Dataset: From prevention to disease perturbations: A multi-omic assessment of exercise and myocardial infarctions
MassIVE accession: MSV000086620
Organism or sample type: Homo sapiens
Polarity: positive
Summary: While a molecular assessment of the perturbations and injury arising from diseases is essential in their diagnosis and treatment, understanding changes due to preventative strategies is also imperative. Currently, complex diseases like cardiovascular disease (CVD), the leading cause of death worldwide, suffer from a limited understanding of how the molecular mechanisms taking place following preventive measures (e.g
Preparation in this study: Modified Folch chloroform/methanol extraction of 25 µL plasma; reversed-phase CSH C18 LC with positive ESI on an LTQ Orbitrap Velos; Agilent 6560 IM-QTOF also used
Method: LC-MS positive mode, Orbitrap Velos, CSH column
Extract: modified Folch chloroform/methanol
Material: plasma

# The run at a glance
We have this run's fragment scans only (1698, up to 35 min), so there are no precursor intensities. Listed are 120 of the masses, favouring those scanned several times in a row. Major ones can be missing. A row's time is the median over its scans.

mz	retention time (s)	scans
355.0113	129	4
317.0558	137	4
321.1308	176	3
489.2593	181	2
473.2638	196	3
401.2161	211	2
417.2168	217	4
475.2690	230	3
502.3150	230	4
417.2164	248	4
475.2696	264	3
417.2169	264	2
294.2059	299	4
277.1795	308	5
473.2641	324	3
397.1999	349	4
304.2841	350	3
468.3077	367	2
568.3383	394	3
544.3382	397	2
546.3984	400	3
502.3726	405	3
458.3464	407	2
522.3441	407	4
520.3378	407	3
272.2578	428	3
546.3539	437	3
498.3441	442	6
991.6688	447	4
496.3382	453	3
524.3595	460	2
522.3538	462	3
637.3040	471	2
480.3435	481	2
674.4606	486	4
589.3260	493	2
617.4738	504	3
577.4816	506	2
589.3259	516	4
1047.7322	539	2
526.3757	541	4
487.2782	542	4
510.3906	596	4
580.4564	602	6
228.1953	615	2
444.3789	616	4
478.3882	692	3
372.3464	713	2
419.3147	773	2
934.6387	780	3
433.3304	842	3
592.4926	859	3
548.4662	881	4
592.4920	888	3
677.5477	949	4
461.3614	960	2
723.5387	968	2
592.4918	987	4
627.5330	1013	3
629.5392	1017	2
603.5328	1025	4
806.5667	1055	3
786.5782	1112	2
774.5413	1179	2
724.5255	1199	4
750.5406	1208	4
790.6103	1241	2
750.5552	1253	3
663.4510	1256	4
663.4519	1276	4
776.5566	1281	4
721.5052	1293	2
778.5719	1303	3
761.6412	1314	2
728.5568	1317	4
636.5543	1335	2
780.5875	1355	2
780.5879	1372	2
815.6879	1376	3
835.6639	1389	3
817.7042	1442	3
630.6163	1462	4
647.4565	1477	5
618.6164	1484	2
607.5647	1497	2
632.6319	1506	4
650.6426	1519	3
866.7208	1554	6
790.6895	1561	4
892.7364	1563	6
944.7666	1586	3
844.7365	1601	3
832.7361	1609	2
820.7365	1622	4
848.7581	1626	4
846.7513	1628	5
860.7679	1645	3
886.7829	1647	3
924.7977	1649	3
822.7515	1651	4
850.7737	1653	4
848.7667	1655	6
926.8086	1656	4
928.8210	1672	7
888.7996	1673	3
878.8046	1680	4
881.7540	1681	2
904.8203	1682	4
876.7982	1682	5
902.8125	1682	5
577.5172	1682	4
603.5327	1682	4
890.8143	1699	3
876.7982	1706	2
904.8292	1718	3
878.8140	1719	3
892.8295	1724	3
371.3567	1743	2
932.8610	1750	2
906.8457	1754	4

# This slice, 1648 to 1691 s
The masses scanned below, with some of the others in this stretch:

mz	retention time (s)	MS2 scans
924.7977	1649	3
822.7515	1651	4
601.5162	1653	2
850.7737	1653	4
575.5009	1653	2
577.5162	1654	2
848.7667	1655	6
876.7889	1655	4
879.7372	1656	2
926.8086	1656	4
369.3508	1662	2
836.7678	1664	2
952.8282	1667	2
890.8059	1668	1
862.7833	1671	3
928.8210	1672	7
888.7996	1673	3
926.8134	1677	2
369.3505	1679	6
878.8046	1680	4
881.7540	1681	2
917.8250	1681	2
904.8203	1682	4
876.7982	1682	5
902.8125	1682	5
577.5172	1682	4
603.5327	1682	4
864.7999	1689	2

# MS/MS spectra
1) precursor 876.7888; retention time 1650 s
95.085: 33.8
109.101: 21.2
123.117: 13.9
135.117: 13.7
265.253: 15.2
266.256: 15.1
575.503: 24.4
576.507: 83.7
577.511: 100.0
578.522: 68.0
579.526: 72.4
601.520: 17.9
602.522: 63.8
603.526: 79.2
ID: The ion is C55H104NO6+. The selected precursor is its M+2 isotope peak.

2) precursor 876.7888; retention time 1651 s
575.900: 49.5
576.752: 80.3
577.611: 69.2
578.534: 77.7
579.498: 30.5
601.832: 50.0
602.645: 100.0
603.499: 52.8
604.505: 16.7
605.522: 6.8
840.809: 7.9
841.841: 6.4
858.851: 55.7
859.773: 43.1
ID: Best ion formula, uncertain: C55H104NO6+. The selected precursor is its M+2 isotope peak.

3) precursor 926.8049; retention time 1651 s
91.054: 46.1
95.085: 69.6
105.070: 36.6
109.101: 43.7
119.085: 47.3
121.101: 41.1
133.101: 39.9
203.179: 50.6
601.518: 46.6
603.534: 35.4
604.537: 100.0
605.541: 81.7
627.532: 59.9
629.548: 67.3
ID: Best ion formula, uncertain: C59H106NO6+. (p = 0.88) Class: Glycerolipids. The selected precursor is its M+2 isotope peak.

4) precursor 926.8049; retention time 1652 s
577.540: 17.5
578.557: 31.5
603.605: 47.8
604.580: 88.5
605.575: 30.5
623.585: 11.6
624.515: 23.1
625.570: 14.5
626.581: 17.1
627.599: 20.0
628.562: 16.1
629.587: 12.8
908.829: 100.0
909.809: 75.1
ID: Best ion formula, uncertain: C59H106NO6+. The selected precursor is its M+2 isotope peak.

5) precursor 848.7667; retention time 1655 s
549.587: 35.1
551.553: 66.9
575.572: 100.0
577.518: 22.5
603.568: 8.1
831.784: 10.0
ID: The ion is C53H102NO6+. A better scan would help confirm this.

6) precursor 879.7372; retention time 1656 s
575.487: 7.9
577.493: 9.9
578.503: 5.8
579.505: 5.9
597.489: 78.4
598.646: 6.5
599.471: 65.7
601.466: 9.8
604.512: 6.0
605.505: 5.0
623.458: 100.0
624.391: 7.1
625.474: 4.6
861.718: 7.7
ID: The ion is C55H100NaO6+. A better scan would help confirm this.

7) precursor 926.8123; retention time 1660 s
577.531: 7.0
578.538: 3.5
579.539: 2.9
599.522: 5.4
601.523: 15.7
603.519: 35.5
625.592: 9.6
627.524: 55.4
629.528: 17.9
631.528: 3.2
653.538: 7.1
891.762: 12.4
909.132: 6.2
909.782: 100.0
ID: The ion is C59H108NO6+.

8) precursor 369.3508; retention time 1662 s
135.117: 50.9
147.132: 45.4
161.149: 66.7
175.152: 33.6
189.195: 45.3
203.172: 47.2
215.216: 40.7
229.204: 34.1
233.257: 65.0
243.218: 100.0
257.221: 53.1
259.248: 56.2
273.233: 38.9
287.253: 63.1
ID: The ion is C27H45+. A better scan would help confirm this. Much of the strong signal is not assigned to this ion.

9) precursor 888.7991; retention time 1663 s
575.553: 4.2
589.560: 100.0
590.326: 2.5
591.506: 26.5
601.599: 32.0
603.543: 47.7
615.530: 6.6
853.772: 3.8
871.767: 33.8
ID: Best ion formula, uncertain: C56H106NO6+. A better scan would help confirm this.

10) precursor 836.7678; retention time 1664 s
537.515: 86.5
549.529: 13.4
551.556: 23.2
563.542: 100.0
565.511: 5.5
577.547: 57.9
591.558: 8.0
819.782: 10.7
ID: Best ion formula, uncertain: C52H102NO6+.

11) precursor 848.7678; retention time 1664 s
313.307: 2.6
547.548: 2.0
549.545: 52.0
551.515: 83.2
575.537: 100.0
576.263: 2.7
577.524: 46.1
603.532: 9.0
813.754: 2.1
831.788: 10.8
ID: Best ion formula, uncertain: C53H102NO6+. (p = 0.80)

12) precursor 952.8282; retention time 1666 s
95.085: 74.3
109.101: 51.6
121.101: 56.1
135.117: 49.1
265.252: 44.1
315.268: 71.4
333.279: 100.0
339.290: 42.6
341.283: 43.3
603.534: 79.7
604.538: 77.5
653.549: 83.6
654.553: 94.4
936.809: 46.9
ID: Level 3: TG 58:6 | C61H106O6 | [M+NH4]+.

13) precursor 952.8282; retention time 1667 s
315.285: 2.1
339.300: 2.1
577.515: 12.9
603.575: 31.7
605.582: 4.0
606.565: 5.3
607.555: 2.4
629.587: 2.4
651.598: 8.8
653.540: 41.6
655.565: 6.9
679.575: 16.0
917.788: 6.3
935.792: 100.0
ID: Best ion formula, uncertain: C61H110NO6+. A better scan would help confirm this.

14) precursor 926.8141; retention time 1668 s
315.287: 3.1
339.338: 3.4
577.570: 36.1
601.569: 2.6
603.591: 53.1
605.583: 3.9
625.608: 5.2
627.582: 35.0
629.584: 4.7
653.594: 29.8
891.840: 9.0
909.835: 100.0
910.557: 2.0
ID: Best ion formula, uncertain: C59H108NO6+. A better scan would help confirm this.

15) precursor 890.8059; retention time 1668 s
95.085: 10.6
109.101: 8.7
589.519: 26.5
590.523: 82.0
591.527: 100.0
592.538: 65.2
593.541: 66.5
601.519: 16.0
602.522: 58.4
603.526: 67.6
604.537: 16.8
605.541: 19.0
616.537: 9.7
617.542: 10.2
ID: Best ion formula, uncertain: C56H106NO6+. The selected precursor is its M+2 isotope peak.

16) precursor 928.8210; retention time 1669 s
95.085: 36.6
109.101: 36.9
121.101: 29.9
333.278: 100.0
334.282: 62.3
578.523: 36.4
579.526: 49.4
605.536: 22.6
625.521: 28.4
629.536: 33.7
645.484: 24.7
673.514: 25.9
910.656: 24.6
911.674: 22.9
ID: Best ion formula, uncertain: C59H108NO6+. The selected precursor is its M+2 isotope peak. (p = 0.80)

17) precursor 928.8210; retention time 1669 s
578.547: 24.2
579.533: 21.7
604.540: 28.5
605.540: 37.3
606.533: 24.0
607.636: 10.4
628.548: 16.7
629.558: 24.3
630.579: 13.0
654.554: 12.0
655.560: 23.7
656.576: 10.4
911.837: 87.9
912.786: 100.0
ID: Best ion formula, uncertain: C59H108NO6+. The selected precursor is its M+2 isotope peak.

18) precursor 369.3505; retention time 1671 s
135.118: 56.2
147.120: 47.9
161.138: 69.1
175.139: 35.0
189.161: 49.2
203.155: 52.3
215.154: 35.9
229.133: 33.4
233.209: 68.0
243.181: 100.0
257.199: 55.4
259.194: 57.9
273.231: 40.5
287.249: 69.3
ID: Best ion formula, uncertain: C27H45+. A better scan would help confirm this. Much of the strong signal is not assigned to this ion.

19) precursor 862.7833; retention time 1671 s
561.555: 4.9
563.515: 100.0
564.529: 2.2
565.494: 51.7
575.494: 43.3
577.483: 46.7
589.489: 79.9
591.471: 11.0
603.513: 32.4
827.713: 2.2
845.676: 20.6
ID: The ion is C54H104NO6+. Much of the strong signal is not assigned to this ion.

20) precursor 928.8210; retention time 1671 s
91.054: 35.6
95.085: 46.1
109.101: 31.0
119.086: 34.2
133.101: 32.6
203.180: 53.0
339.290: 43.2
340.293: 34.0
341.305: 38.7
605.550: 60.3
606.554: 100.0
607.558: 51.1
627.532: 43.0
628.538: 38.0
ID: The ion is C59H108NO6+. (p = 0.91) Class: Glycerolipids. The selected precursor is its M+2 isotope peak.

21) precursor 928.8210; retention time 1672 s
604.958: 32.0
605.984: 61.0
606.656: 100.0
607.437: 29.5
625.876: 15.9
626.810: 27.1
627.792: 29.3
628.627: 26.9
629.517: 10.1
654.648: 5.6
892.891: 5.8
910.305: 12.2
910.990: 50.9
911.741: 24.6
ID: Best ion formula, uncertain: C59H108NO6+. The selected precursor is its M+2 isotope peak.

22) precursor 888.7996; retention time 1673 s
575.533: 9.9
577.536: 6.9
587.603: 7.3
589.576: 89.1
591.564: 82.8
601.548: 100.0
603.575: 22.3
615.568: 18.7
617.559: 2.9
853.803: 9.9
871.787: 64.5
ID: The ion is C56H106NO6+. A better scan would help confirm this.

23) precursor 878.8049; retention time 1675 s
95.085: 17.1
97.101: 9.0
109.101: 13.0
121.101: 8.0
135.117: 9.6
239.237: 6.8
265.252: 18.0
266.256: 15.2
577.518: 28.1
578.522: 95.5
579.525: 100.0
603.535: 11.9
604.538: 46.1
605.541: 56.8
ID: The ion is C55H106NO6+. The selected precursor is its M+2 isotope peak.

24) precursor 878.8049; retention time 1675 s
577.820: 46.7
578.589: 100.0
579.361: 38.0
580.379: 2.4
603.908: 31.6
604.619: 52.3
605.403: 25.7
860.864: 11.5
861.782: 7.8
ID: Best ion formula, uncertain: C55H106NO6+. The selected precursor is its M+2 isotope peak.

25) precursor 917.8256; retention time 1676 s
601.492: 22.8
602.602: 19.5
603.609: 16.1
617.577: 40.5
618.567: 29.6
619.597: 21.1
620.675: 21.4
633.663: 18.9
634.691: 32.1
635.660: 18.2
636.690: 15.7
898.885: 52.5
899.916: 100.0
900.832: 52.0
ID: Best ion formula, uncertain: C57H109N2O6+. This ion alone may not settle the call.

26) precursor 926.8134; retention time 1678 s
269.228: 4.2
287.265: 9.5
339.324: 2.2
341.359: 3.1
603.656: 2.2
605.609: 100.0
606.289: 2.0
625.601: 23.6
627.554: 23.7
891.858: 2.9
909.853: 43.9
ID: Best ion formula, uncertain: C59H108NO6+. (p = 0.77)

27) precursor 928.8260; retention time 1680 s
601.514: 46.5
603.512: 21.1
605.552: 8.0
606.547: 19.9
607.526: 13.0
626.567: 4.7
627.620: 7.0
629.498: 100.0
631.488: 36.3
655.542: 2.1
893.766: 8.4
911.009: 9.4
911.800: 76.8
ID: Mass differences fit NH3 to 911.800. The ion is C59H110NO6+. A better scan would help confirm this.

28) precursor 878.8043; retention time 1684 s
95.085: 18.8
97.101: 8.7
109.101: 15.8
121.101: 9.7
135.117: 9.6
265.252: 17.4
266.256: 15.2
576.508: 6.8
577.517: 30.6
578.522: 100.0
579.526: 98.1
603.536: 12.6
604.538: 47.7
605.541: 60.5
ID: The ion is C55H106NO6+. The selected precursor is its M+2 isotope peak.

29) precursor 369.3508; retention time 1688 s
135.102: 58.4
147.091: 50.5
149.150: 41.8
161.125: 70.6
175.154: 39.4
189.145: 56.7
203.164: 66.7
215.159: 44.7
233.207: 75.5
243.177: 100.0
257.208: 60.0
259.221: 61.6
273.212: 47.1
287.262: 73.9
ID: Best ion formula, uncertain: C27H45+. A better scan would help confirm this. Much of the strong signal is not assigned to this ion.

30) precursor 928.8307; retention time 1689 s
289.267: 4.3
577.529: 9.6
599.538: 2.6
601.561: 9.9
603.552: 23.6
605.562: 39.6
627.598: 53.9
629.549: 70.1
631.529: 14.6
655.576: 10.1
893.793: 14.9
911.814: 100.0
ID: Mass differences fit H2O + NH3 to 893.793. The ion is C59H110NO6+.

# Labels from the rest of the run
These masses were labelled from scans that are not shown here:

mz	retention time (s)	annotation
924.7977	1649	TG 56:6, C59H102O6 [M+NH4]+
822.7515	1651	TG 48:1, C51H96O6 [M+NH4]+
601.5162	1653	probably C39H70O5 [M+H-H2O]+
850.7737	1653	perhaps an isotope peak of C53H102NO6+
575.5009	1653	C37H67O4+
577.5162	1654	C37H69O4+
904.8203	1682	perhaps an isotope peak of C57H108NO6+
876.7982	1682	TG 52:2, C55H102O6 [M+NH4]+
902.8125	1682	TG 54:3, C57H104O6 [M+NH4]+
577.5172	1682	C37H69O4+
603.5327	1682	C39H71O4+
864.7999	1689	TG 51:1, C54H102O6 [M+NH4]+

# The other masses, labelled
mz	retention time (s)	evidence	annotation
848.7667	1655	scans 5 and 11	probably C53H102NO6+
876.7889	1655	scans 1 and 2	perhaps an isotope peak of C55H104NO6+
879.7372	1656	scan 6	probably C55H100NaO6+
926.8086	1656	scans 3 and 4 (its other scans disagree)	perhaps an isotope peak of C59H106NO6+
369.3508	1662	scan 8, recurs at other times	probably C27H45+ (the spectrum may be mixed) (perhaps background, or a peak's tail)
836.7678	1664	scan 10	tentatively C52H102NO6+
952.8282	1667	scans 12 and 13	TG 58:6, C61H106O6 [M+NH4]+
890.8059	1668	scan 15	perhaps an isotope peak of C56H106NO6+
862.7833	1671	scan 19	probably C54H104NO6+ (the spectrum may be mixed)
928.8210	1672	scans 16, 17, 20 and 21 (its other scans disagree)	perhaps an isotope peak of C59H108NO6+
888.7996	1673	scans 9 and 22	tentatively C56H106NO6+
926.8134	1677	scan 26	tentatively C59H108NO6+
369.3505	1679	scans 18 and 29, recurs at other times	tentatively C27H45+ (the spectrum may be mixed) (perhaps background, or a peak's tail)
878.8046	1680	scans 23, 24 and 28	perhaps an isotope peak of C55H106NO6+
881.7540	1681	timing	probably [M+Na]+ of the molecule that gives 876.7982 (TG 52:2)
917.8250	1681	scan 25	tentatively C57H109N2O6+

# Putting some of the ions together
- At 1682 s, 2 masses probably come from one molecule, TG 52:2 (C55H102O6): 876.7982 [M+NH4]+ and 881.7540 [M+Na]+.